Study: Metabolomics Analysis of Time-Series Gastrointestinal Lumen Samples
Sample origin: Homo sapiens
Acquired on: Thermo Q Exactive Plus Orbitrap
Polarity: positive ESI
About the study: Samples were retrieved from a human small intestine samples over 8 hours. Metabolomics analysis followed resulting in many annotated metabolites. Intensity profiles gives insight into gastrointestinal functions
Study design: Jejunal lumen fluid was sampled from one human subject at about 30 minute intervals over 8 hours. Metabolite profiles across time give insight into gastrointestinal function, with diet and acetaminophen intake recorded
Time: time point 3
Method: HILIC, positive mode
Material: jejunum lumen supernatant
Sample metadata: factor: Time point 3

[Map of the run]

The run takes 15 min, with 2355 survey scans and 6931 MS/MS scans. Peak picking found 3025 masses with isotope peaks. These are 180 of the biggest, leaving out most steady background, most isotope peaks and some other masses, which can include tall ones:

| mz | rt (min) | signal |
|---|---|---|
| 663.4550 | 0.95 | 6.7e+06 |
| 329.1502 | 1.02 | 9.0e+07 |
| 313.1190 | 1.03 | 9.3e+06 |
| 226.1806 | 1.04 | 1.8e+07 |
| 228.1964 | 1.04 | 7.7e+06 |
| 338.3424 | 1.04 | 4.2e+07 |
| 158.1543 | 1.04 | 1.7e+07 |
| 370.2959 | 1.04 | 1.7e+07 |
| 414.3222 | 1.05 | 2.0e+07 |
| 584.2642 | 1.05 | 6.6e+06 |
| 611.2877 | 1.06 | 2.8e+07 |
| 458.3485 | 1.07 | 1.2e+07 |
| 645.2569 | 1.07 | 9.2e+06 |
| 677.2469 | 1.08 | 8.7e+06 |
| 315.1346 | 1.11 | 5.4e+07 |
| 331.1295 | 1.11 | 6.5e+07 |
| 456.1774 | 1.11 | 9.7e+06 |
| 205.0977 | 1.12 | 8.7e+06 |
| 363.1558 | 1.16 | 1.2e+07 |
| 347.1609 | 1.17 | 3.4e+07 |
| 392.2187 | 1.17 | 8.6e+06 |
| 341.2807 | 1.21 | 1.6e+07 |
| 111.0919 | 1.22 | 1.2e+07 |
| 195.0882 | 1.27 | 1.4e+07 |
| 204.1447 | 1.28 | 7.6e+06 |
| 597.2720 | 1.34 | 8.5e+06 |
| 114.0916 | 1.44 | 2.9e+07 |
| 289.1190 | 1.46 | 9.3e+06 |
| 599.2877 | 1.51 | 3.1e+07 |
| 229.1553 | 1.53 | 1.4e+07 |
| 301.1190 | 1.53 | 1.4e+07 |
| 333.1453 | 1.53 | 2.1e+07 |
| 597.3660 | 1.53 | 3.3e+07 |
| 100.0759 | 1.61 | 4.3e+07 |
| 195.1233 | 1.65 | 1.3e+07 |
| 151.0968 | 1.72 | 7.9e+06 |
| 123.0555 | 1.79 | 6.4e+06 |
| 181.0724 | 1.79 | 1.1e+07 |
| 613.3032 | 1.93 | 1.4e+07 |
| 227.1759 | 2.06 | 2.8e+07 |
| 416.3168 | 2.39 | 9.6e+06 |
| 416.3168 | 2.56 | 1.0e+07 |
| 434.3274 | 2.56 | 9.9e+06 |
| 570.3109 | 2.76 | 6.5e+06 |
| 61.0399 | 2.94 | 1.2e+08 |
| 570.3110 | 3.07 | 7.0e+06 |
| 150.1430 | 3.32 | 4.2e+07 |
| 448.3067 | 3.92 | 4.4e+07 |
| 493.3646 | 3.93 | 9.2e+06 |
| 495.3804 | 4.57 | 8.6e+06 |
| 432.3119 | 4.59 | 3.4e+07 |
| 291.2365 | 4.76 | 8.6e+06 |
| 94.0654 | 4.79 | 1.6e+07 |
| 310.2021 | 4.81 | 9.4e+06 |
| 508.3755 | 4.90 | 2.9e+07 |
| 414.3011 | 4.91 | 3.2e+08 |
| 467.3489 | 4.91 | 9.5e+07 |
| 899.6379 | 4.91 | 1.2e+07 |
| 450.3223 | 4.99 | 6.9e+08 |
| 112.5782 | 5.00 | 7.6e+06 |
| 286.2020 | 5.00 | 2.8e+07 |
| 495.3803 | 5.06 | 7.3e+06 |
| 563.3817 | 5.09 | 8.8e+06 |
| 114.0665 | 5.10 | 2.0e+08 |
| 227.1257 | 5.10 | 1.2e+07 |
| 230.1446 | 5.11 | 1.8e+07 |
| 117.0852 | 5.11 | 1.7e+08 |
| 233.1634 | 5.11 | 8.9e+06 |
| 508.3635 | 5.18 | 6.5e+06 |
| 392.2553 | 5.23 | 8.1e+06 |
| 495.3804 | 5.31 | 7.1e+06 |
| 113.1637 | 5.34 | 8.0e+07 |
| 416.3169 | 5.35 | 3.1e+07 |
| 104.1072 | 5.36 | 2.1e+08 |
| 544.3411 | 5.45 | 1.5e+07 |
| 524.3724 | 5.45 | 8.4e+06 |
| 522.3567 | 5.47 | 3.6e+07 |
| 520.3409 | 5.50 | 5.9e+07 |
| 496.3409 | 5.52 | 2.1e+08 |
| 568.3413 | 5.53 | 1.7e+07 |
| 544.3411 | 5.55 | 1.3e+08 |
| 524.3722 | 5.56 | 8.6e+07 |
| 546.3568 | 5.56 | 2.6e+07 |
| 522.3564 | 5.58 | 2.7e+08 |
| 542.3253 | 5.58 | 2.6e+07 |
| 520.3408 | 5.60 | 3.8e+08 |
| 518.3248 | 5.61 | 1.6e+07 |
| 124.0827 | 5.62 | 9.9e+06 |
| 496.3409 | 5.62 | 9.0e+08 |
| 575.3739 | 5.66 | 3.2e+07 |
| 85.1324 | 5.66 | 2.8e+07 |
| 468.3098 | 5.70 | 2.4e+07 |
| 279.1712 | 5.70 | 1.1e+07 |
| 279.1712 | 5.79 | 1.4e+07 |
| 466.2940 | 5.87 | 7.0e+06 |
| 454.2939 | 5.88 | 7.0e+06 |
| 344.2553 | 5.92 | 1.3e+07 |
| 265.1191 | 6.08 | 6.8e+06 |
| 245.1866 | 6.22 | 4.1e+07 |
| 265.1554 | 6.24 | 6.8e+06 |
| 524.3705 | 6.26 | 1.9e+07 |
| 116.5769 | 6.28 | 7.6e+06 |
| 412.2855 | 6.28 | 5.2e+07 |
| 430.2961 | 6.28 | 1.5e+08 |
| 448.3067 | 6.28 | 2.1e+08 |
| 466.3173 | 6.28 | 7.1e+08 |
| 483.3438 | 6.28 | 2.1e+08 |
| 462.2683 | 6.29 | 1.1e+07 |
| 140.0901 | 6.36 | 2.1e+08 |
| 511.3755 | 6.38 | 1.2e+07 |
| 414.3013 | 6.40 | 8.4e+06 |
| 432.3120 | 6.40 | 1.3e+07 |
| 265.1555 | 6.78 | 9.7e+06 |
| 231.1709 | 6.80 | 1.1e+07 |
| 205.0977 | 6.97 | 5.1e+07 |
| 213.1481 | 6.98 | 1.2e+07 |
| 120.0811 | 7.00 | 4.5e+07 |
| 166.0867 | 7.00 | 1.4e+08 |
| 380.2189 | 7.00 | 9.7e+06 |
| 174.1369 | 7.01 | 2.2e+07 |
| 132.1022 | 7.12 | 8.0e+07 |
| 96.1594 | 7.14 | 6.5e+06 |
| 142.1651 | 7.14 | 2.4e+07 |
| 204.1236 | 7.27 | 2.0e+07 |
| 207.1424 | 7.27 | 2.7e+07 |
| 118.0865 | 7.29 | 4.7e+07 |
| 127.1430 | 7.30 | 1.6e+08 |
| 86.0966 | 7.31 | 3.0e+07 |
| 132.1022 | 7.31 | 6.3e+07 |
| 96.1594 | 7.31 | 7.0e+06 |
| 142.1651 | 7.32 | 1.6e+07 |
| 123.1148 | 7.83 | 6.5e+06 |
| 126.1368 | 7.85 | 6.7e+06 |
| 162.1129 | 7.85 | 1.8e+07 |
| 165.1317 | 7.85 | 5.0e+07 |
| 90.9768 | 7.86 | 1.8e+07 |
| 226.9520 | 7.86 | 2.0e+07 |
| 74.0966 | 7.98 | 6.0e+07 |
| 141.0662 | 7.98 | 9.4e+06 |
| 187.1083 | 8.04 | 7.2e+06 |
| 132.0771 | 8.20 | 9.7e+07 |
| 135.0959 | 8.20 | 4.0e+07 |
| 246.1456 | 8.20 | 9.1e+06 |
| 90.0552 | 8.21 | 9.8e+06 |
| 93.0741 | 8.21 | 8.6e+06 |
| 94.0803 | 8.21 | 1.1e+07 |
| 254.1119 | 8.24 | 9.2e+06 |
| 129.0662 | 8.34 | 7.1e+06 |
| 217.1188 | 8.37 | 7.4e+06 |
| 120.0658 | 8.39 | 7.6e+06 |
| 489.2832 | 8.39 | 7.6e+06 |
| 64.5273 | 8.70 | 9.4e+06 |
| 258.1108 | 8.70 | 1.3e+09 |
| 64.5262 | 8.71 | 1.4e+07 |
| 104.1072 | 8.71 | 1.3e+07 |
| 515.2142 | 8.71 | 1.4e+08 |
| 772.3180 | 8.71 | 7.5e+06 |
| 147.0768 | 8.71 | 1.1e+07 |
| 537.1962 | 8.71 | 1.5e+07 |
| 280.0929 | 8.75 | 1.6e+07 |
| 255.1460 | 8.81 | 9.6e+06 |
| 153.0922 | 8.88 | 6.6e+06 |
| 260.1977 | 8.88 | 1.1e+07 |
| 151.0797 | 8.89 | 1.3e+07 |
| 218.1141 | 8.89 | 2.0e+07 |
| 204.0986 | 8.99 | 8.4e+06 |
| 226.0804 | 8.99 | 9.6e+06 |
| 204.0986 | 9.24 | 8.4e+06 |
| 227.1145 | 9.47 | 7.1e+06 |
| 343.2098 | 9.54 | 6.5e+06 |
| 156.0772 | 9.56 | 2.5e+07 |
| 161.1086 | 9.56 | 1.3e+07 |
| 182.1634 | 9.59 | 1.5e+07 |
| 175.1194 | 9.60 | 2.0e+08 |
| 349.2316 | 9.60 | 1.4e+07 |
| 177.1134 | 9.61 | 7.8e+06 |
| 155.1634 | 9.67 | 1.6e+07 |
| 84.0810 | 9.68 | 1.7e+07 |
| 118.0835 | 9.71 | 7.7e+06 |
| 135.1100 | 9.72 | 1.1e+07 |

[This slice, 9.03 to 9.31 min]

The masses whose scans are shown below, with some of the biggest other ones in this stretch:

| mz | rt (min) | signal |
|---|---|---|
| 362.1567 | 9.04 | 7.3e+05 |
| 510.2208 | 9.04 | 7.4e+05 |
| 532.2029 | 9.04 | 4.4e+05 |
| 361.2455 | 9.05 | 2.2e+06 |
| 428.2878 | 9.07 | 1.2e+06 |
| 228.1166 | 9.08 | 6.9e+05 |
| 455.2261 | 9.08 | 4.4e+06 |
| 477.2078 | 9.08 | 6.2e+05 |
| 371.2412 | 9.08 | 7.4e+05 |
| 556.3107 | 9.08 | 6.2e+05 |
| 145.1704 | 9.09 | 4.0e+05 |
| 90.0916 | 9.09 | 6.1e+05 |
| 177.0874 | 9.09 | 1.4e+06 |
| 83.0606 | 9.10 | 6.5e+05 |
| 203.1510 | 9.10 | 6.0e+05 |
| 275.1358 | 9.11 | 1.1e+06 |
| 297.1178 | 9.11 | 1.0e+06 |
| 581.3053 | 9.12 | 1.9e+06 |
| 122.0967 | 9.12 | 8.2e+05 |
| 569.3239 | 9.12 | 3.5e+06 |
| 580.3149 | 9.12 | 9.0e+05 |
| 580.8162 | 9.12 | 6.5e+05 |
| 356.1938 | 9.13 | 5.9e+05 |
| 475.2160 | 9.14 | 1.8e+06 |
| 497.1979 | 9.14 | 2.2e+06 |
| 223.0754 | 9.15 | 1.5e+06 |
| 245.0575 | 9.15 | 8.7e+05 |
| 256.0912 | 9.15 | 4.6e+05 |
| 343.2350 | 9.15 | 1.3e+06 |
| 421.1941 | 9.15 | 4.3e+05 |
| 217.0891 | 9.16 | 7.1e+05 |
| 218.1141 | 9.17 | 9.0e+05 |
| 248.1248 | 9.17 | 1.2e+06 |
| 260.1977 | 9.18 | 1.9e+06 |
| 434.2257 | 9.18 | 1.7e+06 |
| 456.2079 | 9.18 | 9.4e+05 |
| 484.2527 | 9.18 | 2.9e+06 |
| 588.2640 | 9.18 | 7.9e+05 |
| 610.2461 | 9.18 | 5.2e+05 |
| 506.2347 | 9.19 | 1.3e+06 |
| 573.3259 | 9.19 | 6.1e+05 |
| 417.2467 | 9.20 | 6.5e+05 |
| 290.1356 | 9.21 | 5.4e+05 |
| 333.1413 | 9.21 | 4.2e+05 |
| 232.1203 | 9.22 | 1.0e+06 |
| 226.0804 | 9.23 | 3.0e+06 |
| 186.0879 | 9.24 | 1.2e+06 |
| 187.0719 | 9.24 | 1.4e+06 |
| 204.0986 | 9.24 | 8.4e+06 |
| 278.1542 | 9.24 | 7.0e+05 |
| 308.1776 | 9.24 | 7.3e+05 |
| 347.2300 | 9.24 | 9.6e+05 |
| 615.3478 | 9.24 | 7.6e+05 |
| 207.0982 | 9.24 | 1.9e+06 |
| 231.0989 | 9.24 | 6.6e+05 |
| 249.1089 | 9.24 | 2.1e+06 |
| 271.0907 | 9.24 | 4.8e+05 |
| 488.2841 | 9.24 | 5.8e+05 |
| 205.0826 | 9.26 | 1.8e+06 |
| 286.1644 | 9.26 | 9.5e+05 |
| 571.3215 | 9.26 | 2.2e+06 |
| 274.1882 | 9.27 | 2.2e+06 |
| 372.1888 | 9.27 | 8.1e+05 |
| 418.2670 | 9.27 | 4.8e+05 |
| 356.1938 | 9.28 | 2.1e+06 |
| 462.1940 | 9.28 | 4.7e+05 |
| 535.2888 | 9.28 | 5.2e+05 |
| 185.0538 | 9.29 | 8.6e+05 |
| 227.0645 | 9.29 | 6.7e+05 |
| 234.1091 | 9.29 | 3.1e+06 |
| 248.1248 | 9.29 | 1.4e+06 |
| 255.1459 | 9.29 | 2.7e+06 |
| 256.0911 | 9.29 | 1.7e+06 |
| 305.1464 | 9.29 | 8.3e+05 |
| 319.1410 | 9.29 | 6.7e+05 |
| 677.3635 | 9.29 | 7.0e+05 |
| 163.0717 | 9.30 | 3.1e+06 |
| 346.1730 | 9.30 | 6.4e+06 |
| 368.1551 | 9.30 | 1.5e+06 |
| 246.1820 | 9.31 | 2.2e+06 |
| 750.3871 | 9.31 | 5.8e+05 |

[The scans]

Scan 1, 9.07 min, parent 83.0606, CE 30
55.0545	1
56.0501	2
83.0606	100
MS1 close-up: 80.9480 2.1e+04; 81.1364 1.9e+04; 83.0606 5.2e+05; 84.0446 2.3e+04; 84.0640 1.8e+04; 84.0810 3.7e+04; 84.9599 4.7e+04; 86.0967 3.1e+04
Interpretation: C4H7N2+; most likely C4H6N2 as [M+H]+. No structure assigned. Confidence 0.93.
Annotated peaks: 83.0606 = precursor | 56.0501 = C3H6N+ (loss of HCN)
Chance of each structure for C4H6N2 [M+H]+: Fomepizole, Cc1cn[nH]c1 (35%) | 4-methylimidazole, Cc1cnc[nH]1 (5%) | N-methylpyrazole, Cn1cccn1 (4%) | 5-methyl-1H-pyrazole, Cc1ccn[nH]1 (3%) | 1-Methylimidazole, Cn1ccnc1 (3%) | other (50%)

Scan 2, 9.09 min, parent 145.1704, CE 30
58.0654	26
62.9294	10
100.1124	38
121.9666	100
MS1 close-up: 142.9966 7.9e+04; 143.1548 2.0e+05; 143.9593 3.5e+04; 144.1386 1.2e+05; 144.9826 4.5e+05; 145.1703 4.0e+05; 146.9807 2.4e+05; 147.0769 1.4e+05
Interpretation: Ion formula probably C8H21N2+. Some main peaks are unassigned, so the spectrum may be mixed. The spectrum may be mixed.

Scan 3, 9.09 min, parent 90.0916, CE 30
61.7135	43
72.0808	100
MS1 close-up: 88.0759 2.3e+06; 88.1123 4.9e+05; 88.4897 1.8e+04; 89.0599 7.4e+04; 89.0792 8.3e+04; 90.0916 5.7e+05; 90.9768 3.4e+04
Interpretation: [M+H]+ of C4H11NO, probably Dimethylethanolamine, CN(C)CCO. Confidence 0.75. Class: Organonitrogen compounds. This scan alone may not settle the call.
Annotated peaks: 72.0808 = C4H10N+ (loss of H2O)
Chance of each structure for C4H11NO [M+H]+: Dimethylethanolamine, CN(C)CCO (75%) | other (25%)

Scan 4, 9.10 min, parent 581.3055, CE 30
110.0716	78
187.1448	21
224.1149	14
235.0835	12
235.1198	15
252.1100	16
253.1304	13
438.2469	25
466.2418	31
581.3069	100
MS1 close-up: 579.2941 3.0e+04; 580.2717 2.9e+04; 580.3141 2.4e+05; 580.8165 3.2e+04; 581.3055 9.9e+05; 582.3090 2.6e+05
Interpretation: C25H41N8O8+; most likely C25H40N8O8 as [M+H]+. No structure assigned. Confidence 1.00. Class: Polypeptides.
Annotated peaks: 581.3069 = precursor | 466.2418 = C20H32N7O6+ | 438.2469 = C19H32N7O5+ | 253.1304 = C11H17N4O3+ | 252.1100 = C10H14N5O3+ | 235.1198 = C11H15N4O2+ | 235.0835 = C10H11N4O3+ | 224.1149 = C9H14N5O2+ | 187.1448 = C9H19N2O2+ | 110.0716 = C5H8N3+
Chance of each structure for C25H40N8O8 [M+H]+: CC(C)CC(NC(=O)C(N)C(C)O)C(=O)NC(CC(N)=O)C(=O)NC(Cc1cnc[nH]1)C(=O)N1CCCC1C(=O)O (in silico) (6%) | CCC(C)C(NC(=O)C(N)C(C)O)C(=O)NC(CC(N)=O)C(=O)NC(Cc1cnc[nH]1)C(=O)N1CCCC1C(=O)O (in silico) (4%) | other (90%)

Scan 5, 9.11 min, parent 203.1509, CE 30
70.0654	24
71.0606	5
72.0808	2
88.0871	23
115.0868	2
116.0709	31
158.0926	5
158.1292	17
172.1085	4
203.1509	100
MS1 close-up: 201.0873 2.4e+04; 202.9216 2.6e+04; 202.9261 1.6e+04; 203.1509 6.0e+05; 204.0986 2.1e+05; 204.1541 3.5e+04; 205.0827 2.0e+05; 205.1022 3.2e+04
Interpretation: Tentatively Symmetric dimethylarginine, CN=C(NC)NCCCC(N)C(=O)O (C8H18N4O2, [M+H]+). Confidence 0.53. Class: Carboxylic acids and derivatives.
Annotated peaks: 203.1509 = precursor | 172.1085 = C7H14N3O2+ (loss of CH5N) | 158.1292 = C7H16N3O+ (loss of CH3NO) | 158.0926 = C6H12N3O2+ (loss of C2H7N) | 116.0709 = C5H10NO2+ (loss of C3H9N3) | 115.0868 = C5H11N2O+ (loss of C3H8N2O) | 88.0871 = C3H10N3+ | 72.0808 = C4H10N+ | 71.0606 = C3H7N2+ | 70.0654 = C4H8N+
Chance of each structure for C8H18N4O2 [M+H]+: Symmetric dimethylarginine, CN=C(NC)NCCCC(N)C(=O)O (53%) | N,N-dimethylarginine, [H]N=C(NCCCC(N)C(=O)O)N(C)C (12%) | other (35%)

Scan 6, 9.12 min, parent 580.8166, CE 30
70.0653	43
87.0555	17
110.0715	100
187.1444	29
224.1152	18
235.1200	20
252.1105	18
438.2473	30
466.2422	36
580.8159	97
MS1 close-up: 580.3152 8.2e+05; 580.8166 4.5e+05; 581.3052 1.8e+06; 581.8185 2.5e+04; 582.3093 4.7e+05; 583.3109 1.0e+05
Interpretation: Fragments with one fitting formula: 110.0715 C5H8N3+, 87.0555 C3H7N2O+, 70.0653 C4H8N+. No formula scored well. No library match. The spectrum may be mixed.

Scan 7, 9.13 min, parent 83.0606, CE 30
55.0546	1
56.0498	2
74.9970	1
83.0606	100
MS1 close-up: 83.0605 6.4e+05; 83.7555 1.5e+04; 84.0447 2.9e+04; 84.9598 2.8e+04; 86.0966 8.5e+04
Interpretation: C4H7N2+; most likely C4H6N2 as [M+H]+. No structure assigned. Confidence 0.88.
Annotated peaks: 83.0606 = precursor | 56.0498 = C3H6N+ (loss of HCN)
Chance of each structure for C4H6N2 [M+H]+: Fomepizole, Cc1cn[nH]c1 (33%) | 2-Methylimidazole, Cc1ncc[nH]1 (7%) | 1-Methylimidazole, Cn1ccnc1 (7%) | other (53%)

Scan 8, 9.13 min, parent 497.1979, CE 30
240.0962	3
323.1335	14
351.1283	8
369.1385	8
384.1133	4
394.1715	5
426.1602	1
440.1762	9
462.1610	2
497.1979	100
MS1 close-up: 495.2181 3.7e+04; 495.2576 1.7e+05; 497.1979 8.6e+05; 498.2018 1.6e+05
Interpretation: C18H30N6NaO9+; most likely C18H30N6O9 as [M+Na]+. No structure assigned. Confidence 0.72.
Annotated peaks: 497.1979 = precursor | 440.1762 = C16H27N5NaO8+ (loss of C2H3NO) | 426.1602 = C15H25N5NaO8+ (loss of C3H5NO) | 394.1715 = C15H25N5NaO6+ | 384.1133 = C12H19N5NaO8+ | 369.1385 = C13H22N4NaO7+ | 351.1283 = C13H20N4NaO6+ | 240.0962 = C8H15N3NaO4+

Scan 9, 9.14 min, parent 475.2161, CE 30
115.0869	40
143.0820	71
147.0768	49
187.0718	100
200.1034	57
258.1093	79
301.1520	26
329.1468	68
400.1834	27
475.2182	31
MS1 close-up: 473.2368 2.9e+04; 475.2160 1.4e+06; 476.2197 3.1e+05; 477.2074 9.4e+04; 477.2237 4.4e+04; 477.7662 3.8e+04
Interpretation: Elutes with scan 8, and together they fit one molecule, C18H30N6O9, as [M+Na]+ there and [M+H]+ here. The ion is then C18H31N6O9+.
Annotated peaks: 475.2182 = precursor | 400.1834 = C16H26N5O7+ (loss of C2H5NO2) | 329.1468 = C13H21N4O6+ | 301.1520 = C12H21N4O5+ | 258.1093 = C10H16N3O5+ | 200.1034 = C8H14N3O3+ | 187.0718 = C7H11N2O4+ | 147.0768 = C5H11N2O3+ | 143.0820 = C6H11N2O2+ | 115.0869 = C5H11N2O+

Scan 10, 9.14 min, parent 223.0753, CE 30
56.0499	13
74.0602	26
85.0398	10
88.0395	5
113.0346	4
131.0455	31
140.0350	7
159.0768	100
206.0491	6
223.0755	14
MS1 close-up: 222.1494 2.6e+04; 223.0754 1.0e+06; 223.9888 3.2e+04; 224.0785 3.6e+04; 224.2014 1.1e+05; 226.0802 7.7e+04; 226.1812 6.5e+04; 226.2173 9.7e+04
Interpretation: C7H15N2O4S+; most likely C7H14N2O4S as [M+H]+. No structure assigned. Confidence 1.00. Class: Carboxylic acids and derivatives.
Annotated peaks: 223.0755 = precursor | 206.0491 = C7H12NO4S+ (loss of NH3) | 159.0768 = C6H11N2O3+ (loss of CH4OS) | 140.0350 = C6H6NO3+ | 131.0455 = C4H7N2O3+ (loss of C3H8OS) | 113.0346 = C4H5N2O2+ | 88.0395 = C3H6NO2+ | 85.0398 = C3H5N2O+ | 74.0602 = C3H8NO+ | 56.0499 = C3H6N+
Chance of each structure for C7H14N2O4S [M+H]+: 2-[[(2S)-2-amino-4-methylsulfinylbutanoyl]amino]acetic acid, CS(=O)CCC(N)C(=O)NCC(=O)O (in silico) (17%) | other (83%)

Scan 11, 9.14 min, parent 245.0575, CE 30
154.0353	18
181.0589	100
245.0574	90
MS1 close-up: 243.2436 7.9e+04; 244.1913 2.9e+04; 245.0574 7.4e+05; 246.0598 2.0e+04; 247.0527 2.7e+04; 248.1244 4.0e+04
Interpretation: Elutes with scan 10, and together they fit one molecule, C7H14N2O4S, as [M+H]+ there and [M+Na]+ here. So this ion is probably C7H14N2NaO4S+.
Annotated peaks: 245.0574 = precursor | 181.0589 = C6H10N2NaO3+ (loss of CH4OS)

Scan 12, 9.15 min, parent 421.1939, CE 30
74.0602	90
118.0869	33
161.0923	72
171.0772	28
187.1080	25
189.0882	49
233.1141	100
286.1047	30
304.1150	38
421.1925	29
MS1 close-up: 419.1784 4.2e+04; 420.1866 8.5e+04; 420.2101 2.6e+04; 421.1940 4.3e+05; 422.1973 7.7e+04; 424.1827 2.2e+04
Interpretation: C16H29N4O9+; most likely C16H28N4O9 as [M+H]+. No structure assigned. Confidence 1.00. Class: Polypeptides.
Annotated peaks: 421.1925 = precursor | 304.1150 = C11H18N3O7+ | 286.1047 = C11H16N3O6+ | 233.1141 = C9H17N2O5+ | 189.0882 = C7H13N2O4+ | 187.1080 = C8H15N2O3+ | 171.0772 = C7H11N2O3+ | 161.0923 = C6H13N2O3+ | 118.0869 = C5H12NO2+ | 74.0602 = C3H8NO+
Chance of each structure for C16H28N4O9 [M+H]+: CC(C)C(NC(=O)C(CC(=O)O)NC(=O)C(CO)NC(=O)C(N)C(C)O)C(=O)O (in silico) (22%) | other (78%)

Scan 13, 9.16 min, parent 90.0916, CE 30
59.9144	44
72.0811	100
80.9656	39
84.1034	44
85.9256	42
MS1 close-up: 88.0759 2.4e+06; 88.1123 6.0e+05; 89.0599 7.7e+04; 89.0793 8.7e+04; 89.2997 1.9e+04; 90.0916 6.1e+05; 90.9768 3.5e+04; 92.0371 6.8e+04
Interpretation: C4H12NO+; most likely C4H11NO as [M+H]+. No structure assigned. Some main peaks are unassigned, so the spectrum may be mixed.

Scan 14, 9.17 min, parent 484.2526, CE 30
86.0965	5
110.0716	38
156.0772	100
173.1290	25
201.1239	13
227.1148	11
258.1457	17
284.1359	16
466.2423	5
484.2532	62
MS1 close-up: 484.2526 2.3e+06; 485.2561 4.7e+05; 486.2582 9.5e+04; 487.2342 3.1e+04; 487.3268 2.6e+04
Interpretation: C20H34N7O7+; most likely C20H33N7O7 as [M+H]+. No structure assigned. Confidence 1.00. Class: Polypeptides.
Annotated peaks: 484.2532 = precursor | 466.2423 = C20H32N7O6+ (loss of H2O) | 284.1359 = C11H18N5O4+ | 258.1457 = C11H20N3O4+ | 227.1148 = C9H15N4O3+ | 201.1239 = C9H17N2O3+ | 173.1290 = C8H17N2O2+ | 156.0772 = C6H10N3O2+ | 110.0716 = C5H8N3+ | 86.0965 = C5H12N+

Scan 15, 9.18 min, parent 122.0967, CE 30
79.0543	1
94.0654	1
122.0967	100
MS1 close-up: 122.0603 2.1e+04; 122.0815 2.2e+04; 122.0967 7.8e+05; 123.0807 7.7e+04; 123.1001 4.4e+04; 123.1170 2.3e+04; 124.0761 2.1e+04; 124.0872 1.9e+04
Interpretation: The ion is C8H12N+. This scan alone may not settle the call. Confidence 0.97.
Annotated peaks: 122.0967 = precursor | 94.0654 = C6H8N+ (loss of C2H4) | 79.0543 = C6H7+ (loss of C2H5N)
Chance of each structure for C8H11N [M+H]+: N-ethylaniline, CCNc1ccccc1 (6%) | C=C1C=CN2CCCC12 (in silico) (5%) | 2-Ethylaniline, CCc1ccccc1N (3%) | other (86%)

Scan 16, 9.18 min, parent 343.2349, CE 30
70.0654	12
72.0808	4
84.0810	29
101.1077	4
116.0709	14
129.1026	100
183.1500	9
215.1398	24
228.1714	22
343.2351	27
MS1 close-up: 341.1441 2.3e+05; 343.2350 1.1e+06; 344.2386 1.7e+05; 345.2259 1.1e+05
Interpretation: Tentatively Lys-Val-Pro, CC(C)C(NC(=O)C(N)CCCCN)C(=O)N1CCCC1C(=O)O or a related isomer (C16H30N4O4, [M+H]+). Confidence 0.68. Class: Carboxylic acids and derivatives.
Annotated peaks: 343.2351 = precursor | 228.1714 = C11H22N3O2+ | 215.1398 = C10H19N2O3+ | 183.1500 = C10H19N2O+ | 129.1026 = C6H13N2O+ | 116.0709 = C5H10NO2+ | 84.0810 = C5H10N+ | 72.0808 = C4H10N+ | 70.0654 = C4H8N+

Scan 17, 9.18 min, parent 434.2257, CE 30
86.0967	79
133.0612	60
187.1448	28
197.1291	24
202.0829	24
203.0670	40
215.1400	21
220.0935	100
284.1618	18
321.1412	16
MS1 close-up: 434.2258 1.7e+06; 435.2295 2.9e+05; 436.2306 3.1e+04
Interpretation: C17H32N5O8+; most likely C17H31N5O8 as [M+H]+. No structure assigned. Confidence 1.00. Class: Polypeptides.
Annotated peaks: 321.1412 = C11H21N4O7+ | 284.1618 = C13H22N3O4+ | 220.0935 = C7H14N3O5+ | 215.1400 = C10H19N2O3+ | 203.0670 = C7H11N2O5+ | 202.0829 = C7H12N3O4+ | 197.1291 = C10H17N2O2+ | 187.1448 = C9H19N2O2+ | 133.0612 = C4H9N2O3+ | 86.0967 = C5H12N+
Chance of each structure for C17H31N5O8 [M+H]+: CCC(C)C(N)C(=O)NC(C(=O)NC(CO)C(=O)NC(CC(N)=O)C(=O)O)C(C)O (in silico) (21%) | other (79%)

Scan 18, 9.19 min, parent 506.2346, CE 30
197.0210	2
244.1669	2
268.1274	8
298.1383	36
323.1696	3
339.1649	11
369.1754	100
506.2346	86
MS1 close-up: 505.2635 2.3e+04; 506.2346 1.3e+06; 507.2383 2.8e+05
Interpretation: Elutes with scan 14, and together they fit one molecule, C20H33N7O7, as [M+H]+ there and [M+Na]+ here. That would make the ion C20H33N7NaO7+.
Annotated peaks: 506.2346 = precursor | 369.1754 = C14H26N4NaO6+ | 339.1649 = C13H24N4NaO5+ | 298.1383 = C11H21N3NaO5+ | 268.1274 = C10H19N3NaO4+

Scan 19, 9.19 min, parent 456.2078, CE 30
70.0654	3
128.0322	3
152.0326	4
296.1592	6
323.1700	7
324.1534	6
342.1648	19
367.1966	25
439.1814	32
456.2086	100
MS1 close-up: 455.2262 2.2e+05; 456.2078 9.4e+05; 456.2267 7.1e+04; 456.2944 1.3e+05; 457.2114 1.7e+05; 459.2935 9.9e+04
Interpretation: Elutes with scan 17, and together they fit one molecule, C17H31N5O8, as [M+H]+ there and [M+Na]+ here. So this ion is probably C17H31N5NaO8+.
Annotated peaks: 456.2086 = precursor | 439.1814 = C17H28N4NaO8+ (loss of NH3) | 367.1966 = C15H28N4NaO5+ (loss of C2H3NO3) | 342.1648 = C13H25N3NaO6+ | 324.1534 = C13H23N3NaO5+ | 296.1592 = C12H23N3NaO4+ | 152.0326 = C5H7NNaO3+ | 128.0322 = C3H7NNaO3+ | 70.0654 = C4H8N+

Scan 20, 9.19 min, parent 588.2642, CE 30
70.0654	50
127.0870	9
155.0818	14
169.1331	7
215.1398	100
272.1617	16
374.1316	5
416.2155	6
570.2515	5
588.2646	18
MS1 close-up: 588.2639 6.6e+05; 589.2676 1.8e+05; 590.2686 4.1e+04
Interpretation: Fragments with one fitting formula: 155.0818 C7H11N2O2+, 127.0870 C6H11N2O+, 70.0654 C4H8N+. No formula scored well. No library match.

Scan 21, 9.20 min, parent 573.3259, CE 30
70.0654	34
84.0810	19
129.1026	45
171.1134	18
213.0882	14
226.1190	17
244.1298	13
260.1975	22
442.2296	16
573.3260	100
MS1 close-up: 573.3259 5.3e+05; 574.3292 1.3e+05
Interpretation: C25H45N6O9+; most likely C25H44N6O9 as [M+H]+. No structure assigned. Confidence 1.00.
Annotated peaks: 573.3260 = precursor | 442.2296 = C19H32N5O7+ | 260.1975 = C12H26N3O3+ | 244.1298 = C10H18N3O4+ | 226.1190 = C10H16N3O3+ | 171.1134 = C8H15N2O2+ | 129.1026 = C6H13N2O+ | 84.0810 = C5H10N+ | 70.0654 = C4H8N+

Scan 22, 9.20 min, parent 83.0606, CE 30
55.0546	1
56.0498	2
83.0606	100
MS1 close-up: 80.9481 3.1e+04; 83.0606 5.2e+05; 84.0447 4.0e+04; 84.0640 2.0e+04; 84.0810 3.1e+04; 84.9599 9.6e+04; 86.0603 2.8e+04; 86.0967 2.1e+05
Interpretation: C4H7N2+; most likely C4H6N2 as [M+H]+. No structure assigned. Confidence 0.90. Class: Azoles. This scan alone may not settle the call.
Annotated peaks: 83.0606 = precursor | 56.0498 = C3H6N+ (loss of HCN)
Chance of each structure for C4H6N2 [M+H]+: Fomepizole, Cc1cn[nH]c1 (47%) | 4-methylimidazole, Cc1cnc[nH]1 (5%) | N-methylpyrazole, Cn1cccn1 (3%) | other (45%)

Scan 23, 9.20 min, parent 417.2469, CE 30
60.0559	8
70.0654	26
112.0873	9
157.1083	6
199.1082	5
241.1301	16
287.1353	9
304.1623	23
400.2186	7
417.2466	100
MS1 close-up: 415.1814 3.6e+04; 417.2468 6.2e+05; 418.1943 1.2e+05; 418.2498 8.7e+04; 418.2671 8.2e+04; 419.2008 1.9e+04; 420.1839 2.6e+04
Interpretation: Tentatively Arg-Glu-Ile, CCC(C)C(NC(=O)C(CCC(=O)O)NC(=O)C(N)CCCN=C(N)N)C(=O)O or a related isomer (C17H32N6O6, [M+H]+). Confidence 0.52. Class: Polypeptides.
Annotated peaks: 417.2466 = precursor | 304.1623 = C11H22N5O5+ | 287.1353 = C11H19N4O5+ | 241.1301 = C10H17N4O3+ | 199.1082 = C9H15N2O3+ | 157.1083 = C6H13N4O+ | 112.0873 = C5H10N3+ | 70.0654 = C4H8N+
Chance of each structure for C17H32N6O6 [M+H]+: Arg-Glu-Ile, CCC(C)C(NC(=O)C(CCC(=O)O)NC(=O)C(N)CCCN=C(N)N)C(=O)O (18%) | Arg-Glu-Leu, CC(C)CC(NC(=O)C(CCC(=O)O)NC(=O)C(N)CCCN=C(N)N)C(=O)O (11%) | other (71%)

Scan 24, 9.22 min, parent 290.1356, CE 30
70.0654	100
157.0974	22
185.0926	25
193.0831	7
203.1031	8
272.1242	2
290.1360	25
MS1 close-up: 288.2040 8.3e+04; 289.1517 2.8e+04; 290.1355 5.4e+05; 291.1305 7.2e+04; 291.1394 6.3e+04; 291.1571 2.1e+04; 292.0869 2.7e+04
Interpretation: C11H20N3O6+; most likely C11H19N3O6 as [M+H]+. No structure assigned. Confidence 0.96. Class: Polypeptides.
Annotated peaks: 290.1360 = precursor | 203.1031 = C8H15N2O4+ (loss of C3H5NO2) | 193.0831 = C6H13N2O5+ (loss of C5H7NO) | 185.0926 = C8H13N2O3+ | 157.0974 = C7H13N2O2+ | 70.0654 = C4H8N+
Chance of each structure for C11H19N3O6 [M+H]+: Ser-Pro-Ser, NC(CO)C(=O)N1CCCC1C(=O)NC(CO)C(=O)O (41%) | Pro-Ser-Ser, O=C(O)C(CO)NC(=O)C(CO)NC(=O)C1CCCN1 (3%) | other (56%)

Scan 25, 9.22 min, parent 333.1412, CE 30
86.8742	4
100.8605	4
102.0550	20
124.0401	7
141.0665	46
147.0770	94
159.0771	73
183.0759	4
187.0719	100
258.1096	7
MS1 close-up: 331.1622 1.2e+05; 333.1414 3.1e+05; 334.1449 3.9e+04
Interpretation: C12H21N4O7+; most likely C12H20N4O7 as [M+H]+. No structure assigned. Confidence 0.99. Class: Polypeptides.
Annotated peaks: 258.1096 = C10H16N3O5+ (loss of C2H5NO2) | 187.0719 = C7H11N2O4+ | 183.0759 = C8H11N2O3+ | 159.0771 = C6H11N2O3+ | 147.0770 = C5H11N2O3+ | 141.0665 = C6H9N2O2+ | 124.0401 = C6H6NO2+ | 102.0550 = C4H8NO2+

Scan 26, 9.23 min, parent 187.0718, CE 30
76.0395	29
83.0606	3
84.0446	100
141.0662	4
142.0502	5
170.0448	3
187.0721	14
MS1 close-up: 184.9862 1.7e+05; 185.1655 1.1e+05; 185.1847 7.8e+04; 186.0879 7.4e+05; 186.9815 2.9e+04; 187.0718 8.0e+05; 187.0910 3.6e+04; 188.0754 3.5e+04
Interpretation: The ion is C7H11N2O4+. Confidence 1.00. Class: Carboxylic acids and derivatives.
Annotated peaks: 187.0721 = precursor | 142.0502 = C6H8NO3+ (loss of CH3NO) | 141.0662 = C6H9N2O2+ (loss of CH2O2) | 84.0446 = C4H6NO+ | 76.0395 = C2H6NO2+

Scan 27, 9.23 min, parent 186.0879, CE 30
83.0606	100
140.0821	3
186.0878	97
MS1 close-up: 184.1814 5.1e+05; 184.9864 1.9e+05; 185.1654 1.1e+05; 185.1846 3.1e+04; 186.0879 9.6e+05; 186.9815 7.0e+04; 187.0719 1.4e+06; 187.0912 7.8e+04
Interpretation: C7H12N3O3+; most likely C7H11N3O3 as [M+H]+. No structure assigned. Confidence 0.85. Class: Carboxylic acids and derivatives.
Annotated peaks: 186.0878 = precursor | 83.0606 = C4H7N2+

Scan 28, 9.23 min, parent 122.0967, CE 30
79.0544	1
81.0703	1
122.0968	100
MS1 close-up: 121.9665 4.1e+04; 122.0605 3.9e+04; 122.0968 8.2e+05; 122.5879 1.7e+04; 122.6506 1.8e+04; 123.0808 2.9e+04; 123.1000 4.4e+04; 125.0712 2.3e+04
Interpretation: The ion is C8H12N+. Confidence 0.98. Class: Pyridines and derivatives. This scan alone may not settle the call.
Annotated peaks: 122.0968 = precursor | 81.0703 = C6H9+ (loss of C2H3N) | 79.0544 = C6H7+ (loss of C2H5N)

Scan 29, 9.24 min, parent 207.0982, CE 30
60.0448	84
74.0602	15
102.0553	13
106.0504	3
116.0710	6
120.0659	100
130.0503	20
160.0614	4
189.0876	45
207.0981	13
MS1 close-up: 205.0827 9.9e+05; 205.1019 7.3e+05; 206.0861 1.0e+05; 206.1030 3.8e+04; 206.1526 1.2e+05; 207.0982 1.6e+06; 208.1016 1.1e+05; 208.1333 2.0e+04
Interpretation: [M+H]+ of C7H14N2O5; probably Serinylthreonine, CC(O)C(NC(=O)C(N)CO)C(=O)O or a near isomer. Confidence 0.70. Class: Carboxylic acids and derivatives.
Annotated peaks: 207.0981 = precursor | 189.0876 = C7H13N2O4+ (loss of H2O) | 130.0503 = C5H8NO3+ (loss of C2H7NO2) | 120.0659 = C4H10NO3+ (loss of C3H5NO2) | 116.0710 = C5H10NO2+ (loss of C2H5NO3) | 102.0553 = C4H8NO2+ | 74.0602 = C3H8NO+ | 60.0448 = C2H6NO+

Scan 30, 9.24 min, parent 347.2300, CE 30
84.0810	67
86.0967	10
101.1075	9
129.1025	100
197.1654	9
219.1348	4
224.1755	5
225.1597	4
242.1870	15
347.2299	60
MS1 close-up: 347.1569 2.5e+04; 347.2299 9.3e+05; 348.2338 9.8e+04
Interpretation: Tentatively Lys-Leu-Ser, CC(C)CC(NC(=O)C(N)CCCCN)C(=O)NC(CO)C(=O)O or a related isomer (C15H30N4O5, [M+H]+). Confidence 0.51. Class: Polypeptides.
Annotated peaks: 347.2299 = precursor | 242.1870 = C12H24N3O2+ | 225.1597 = C12H21N2O2+ | 224.1755 = C12H22N3O+ | 197.1654 = C11H21N2O+ | 129.1025 = C6H13N2O+ | 101.1075 = C5H13N2+ | 86.0967 = C5H12N+ | 84.0810 = C5H10N+
Chance of each structure for C15H30N4O5 [M+H]+: Lys-Leu-Ser, CC(C)CC(NC(=O)C(N)CCCCN)C(=O)NC(CO)C(=O)O (21%) | Lys-Ile-Ser, CCC(C)C(NC(=O)C(N)CCCCN)C(=O)NC(CO)C(=O)O (5%) | other (74%)

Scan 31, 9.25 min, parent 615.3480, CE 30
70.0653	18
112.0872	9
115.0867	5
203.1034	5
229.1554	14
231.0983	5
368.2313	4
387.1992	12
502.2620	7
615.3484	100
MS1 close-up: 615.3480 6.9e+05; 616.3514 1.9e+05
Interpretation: Fragments with one fitting formula: 115.0867 C5H11N2O+, 112.0872 C5H10N3+, 70.0653 C4H8N+. No formula scored well. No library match.

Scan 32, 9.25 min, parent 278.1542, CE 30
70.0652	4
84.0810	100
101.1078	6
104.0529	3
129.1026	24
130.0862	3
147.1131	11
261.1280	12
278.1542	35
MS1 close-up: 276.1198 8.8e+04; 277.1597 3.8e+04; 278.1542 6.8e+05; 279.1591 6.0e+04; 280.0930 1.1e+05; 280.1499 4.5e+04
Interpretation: Tentatively Lys-Met, CSCCC(NC(=O)C(N)CCCCN)C(=O)O or a related isomer (C11H23N3O3S, [M+H]+). Confidence 0.54. Class: Carboxylic acids and derivatives.
Annotated peaks: 278.1542 = precursor | 261.1280 = C11H21N2O3S+ (loss of NH3) | 147.1131 = C6H15N2O2+ | 129.1026 = C6H13N2O+ | 101.1078 = C5H13N2+ | 84.0810 = C5H10N+

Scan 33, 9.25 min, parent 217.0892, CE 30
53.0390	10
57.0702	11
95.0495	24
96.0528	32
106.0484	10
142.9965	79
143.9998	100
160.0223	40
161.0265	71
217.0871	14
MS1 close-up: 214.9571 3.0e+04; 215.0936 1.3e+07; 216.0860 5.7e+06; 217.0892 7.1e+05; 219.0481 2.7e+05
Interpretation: Likely magnesium adduct ion: MgC4H16N3O4Na+. Confidence 0.55.

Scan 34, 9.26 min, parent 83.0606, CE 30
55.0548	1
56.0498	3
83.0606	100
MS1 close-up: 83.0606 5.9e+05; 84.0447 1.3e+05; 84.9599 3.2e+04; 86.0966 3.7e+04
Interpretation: C4H7N2+; most likely C4H6N2 as [M+H]+. No structure assigned. This scan alone may not settle the call. Confidence 0.86.
Annotated peaks: 83.0606 = precursor | 56.0498 = C3H6N+ (loss of HCN)
Chance of each structure for C4H6N2 [M+H]+: Fomepizole, Cc1cn[nH]c1 (31%) | 4-methylimidazole, Cc1cnc[nH]1 (5%) | N-methylpyrazole, Cn1cccn1 (3%) | 5-methyl-1H-pyrazole, Cc1ccn[nH]1 (3%) | 1-Methylimidazole, Cn1ccnc1 (3%) | other (55%)

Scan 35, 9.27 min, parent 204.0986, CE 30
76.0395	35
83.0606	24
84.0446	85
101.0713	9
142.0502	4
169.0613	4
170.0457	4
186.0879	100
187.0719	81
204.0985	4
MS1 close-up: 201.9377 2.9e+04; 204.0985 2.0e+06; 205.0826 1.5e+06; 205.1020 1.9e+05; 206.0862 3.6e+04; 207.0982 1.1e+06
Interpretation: Tentatively NC(=O)CCC(N)C(=O)NCC(=O)O or a related isomer (C7H13N3O4, [M+H]+). Confidence 0.64. Class: Carboxylic acids and derivatives.
Annotated peaks: 204.0985 = precursor | 187.0719 = C7H11N2O4+ (loss of NH3) | 186.0879 = C7H12N3O3+ (loss of H2O) | 101.0713 = C4H9N2O+ | 84.0446 = C4H6NO+ | 83.0606 = C4H7N2+ | 76.0395 = C2H6NO2+

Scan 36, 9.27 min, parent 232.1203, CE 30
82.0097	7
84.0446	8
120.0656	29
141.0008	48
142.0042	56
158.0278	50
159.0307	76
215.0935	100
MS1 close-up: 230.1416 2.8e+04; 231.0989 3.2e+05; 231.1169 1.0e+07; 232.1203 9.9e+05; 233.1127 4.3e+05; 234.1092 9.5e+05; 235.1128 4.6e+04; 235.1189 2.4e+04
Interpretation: Mass differences fit NH3 to 215.0935. Fragments with one fitting formula: 84.0446 C4H6NO+. No formula scored well. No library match.

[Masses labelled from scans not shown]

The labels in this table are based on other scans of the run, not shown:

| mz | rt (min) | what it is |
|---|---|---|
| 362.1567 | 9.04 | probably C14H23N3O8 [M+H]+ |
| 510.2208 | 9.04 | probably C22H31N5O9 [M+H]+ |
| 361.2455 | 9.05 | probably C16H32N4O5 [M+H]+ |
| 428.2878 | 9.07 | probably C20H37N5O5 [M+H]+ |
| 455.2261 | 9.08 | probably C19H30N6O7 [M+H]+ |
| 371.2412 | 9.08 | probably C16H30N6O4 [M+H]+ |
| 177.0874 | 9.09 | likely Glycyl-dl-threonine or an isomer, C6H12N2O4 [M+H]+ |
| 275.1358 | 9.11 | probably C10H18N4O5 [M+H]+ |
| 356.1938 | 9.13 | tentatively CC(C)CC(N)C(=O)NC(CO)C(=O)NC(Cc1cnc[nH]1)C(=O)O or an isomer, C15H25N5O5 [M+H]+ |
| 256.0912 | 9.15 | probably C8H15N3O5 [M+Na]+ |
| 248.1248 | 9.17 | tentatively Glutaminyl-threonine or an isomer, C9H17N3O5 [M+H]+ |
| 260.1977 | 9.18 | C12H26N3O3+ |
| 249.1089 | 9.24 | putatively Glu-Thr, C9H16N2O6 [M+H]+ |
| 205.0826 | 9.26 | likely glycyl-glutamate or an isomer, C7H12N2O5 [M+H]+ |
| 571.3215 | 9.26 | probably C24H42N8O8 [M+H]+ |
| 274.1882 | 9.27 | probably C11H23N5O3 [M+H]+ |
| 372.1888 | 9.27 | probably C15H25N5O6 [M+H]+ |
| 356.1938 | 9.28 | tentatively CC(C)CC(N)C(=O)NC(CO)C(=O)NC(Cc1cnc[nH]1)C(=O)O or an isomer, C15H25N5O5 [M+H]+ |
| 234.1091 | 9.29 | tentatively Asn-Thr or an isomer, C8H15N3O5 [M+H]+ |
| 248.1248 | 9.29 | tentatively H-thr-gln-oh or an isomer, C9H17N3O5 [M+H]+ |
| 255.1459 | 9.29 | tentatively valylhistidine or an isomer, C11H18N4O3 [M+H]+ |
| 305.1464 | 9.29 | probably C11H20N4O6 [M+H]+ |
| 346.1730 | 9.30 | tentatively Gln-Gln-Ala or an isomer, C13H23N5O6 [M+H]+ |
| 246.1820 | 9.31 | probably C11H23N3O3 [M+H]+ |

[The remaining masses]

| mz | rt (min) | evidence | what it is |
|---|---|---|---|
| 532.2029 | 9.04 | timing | probably [M+Na]+ of the molecule that gives 510.2208 (C22H31N5O9) |
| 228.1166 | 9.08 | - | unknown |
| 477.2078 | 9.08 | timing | probably [M+Na]+ of the molecule that gives 455.2261 (C19H30N6O7) |
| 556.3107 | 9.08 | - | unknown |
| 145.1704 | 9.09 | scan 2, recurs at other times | tentatively C8H21N2+ (the spectrum may be mixed) (perhaps background, or a peak's tail) |
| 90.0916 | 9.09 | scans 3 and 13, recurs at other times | likely Dimethylethanolamine, C4H11NO [M+H]+ (perhaps background, or a peak's tail) |
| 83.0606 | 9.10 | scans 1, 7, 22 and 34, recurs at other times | probably C4H6N2 [M+H]+ (perhaps background, or a peak's tail) |
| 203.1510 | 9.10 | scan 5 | tentatively Symmetric dimethylarginine, C8H18N4O2 [M+H]+ |
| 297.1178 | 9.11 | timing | probably [M+Na]+ of the molecule that gives 275.1358 (C10H18N4O5) |
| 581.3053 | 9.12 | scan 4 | probably C25H40N8O8 [M+H]+ |
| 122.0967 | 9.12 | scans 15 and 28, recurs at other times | probably C8H12N+ (perhaps background, or a peak's tail) |
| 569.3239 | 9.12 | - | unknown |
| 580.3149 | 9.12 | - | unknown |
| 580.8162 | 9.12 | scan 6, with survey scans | probably an isotope peak of 580.3149 |
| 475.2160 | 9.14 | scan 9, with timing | probably [M+H]+ of the molecule that gives 497.1979 (C18H30N6O9) |
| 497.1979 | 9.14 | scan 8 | probably C18H30N6O9 [M+Na]+ |
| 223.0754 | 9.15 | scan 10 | probably C7H14N2O4S [M+H]+ |
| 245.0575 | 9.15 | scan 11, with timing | probably [M+Na]+ of the molecule that gives 223.0754 (C7H14N2O4S) |
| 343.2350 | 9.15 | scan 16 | tentatively Lys-Val-Pro or an isomer, C16H30N4O4 [M+H]+ |
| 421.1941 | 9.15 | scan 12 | probably C16H28N4O9 [M+H]+ |
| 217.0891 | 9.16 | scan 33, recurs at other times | probably a magnesium adduct ion (perhaps background, or a peak's tail) |
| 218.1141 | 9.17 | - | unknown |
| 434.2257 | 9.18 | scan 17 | probably C17H31N5O8 [M+H]+ |
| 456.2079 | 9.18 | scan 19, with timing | probably [M+Na]+ of the molecule that gives 434.2257 (C17H31N5O8) |
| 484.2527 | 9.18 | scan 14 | probably C20H33N7O7 [M+H]+ |
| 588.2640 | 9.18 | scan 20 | unknown |
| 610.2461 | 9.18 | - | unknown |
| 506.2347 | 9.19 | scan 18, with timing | probably [M+Na]+ of the molecule that gives 484.2527 (C20H33N7O7) |
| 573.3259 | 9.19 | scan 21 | probably C25H44N6O9 [M+H]+ |
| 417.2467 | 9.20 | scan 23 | tentatively Arg-Glu-Ile or an isomer, C17H32N6O6 [M+H]+ |
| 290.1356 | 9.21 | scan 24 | probably C11H19N3O6 [M+H]+ |
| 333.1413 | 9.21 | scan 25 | probably C12H20N4O7 [M+H]+ |
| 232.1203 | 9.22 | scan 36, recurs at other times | unknown (perhaps background, or a peak's tail) |
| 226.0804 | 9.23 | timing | probably [M+Na]+ of the molecule that gives 204.0986 (tentatively NC(=O)CCC(N)C(=O)NCC(=O)O or an isomer) |
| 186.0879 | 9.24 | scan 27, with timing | probably [M+H-H2O]+ of the molecule that gives 204.0986 (tentatively NC(=O)CCC(N)C(=O)NCC(=O)O or an isomer) |
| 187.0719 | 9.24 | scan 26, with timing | probably [M+H-H2O]+ of the molecule that gives 205.0826 (likely glycyl-glutamate or an isomer) |
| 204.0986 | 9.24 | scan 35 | tentatively NC(=O)CCC(N)C(=O)NCC(=O)O or an isomer, C7H13N3O4 [M+H]+ |
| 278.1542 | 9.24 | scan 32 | tentatively Lys-Met or an isomer, C11H23N3O3S [M+H]+ |
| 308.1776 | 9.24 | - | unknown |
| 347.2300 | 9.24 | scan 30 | tentatively Lys-Leu-Ser or an isomer, C15H30N4O5 [M+H]+ |
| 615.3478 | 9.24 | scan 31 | unknown |
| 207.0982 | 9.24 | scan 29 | likely Serinylthreonine or an isomer, C7H14N2O5 [M+H]+ |
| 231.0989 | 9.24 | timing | probably [M+H-H2O]+ of the molecule that gives 249.1089 (putatively Glu-Thr) |
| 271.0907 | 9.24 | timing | probably [M+Na]+ of the molecule that gives 249.1089 (putatively Glu-Thr) |
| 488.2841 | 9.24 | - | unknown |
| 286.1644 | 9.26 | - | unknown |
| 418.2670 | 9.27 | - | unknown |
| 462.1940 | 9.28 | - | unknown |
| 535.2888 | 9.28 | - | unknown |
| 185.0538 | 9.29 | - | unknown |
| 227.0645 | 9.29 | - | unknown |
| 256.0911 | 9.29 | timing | probably [M+Na]+ of the molecule that gives 234.1091 (tentatively Asn-Thr or an isomer) |
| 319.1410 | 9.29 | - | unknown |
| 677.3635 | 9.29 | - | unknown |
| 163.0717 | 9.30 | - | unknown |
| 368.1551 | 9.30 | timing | probably [M+Na]+ of the molecule that gives 346.1730 (tentatively Gln-Gln-Ala or an isomer) |
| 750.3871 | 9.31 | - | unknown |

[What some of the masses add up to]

- At 9.04 min, 2 masses probably come from one molecule, C22H31N5O9: 510.2208 [M+H]+ and 532.2029 [M+Na]+.
- At 9.08 min, 2 masses probably come from one molecule, C19H30N6O7: 455.2261 [M+H]+ and 477.2078 [M+Na]+.
- At 9.11 min, 2 masses probably come from one molecule, C10H18N4O5: 275.1358 [M+H]+ and 297.1178 [M+Na]+.
- At 9.14 min, 2 masses probably come from one molecule, C18H30N6O9: 497.1979 [M+Na]+ and 475.2160 [M+H]+.
- At 9.15 min, 2 masses probably come from one molecule, C7H14N2O4S: 223.0754 [M+H]+ and 245.0575 [M+Na]+.
- At 9.18 min, 2 masses probably come from one molecule, C20H33N7O7: 484.2527 [M+H]+ and 506.2347 [M+Na]+.
- At 9.18 min, 2 masses probably come from one molecule, C17H31N5O8: 434.2257 [M+H]+ and 456.2079 [M+Na]+.
- At 9.24 min, 3 masses probably come from one molecule, tentatively NC(=O)CCC(N)C(=O)NCC(=O)O or an isomer (C7H13N3O4): 204.0986 [M+H]+, 226.0804 [M+Na]+ and 186.0879 [M+H-H2O]+.
- At 9.24 min, 3 masses probably come from one molecule, putatively Glu-Thr (C9H16N2O6): 249.1089 [M+H]+, 271.0907 [M+Na]+ and 231.0989 [M+H-H2O]+.
- At 9.26 min, 2 masses probably come from one molecule, likely glycyl-glutamate or an isomer (C7H12N2O5): 205.0826 [M+H]+ and 187.0719 [M+H-H2O]+.
- At 9.29 min, 2 masses probably come from one molecule, tentatively Asn-Thr or an isomer (C8H15N3O5): 234.1091 [M+H]+ and 256.0911 [M+Na]+.
- At 9.30 min, 2 masses probably come from one molecule, tentatively Gln-Gln-Ala or an isomer (C13H23N5O6): 346.1730 [M+H]+ and 368.1551 [M+Na]+.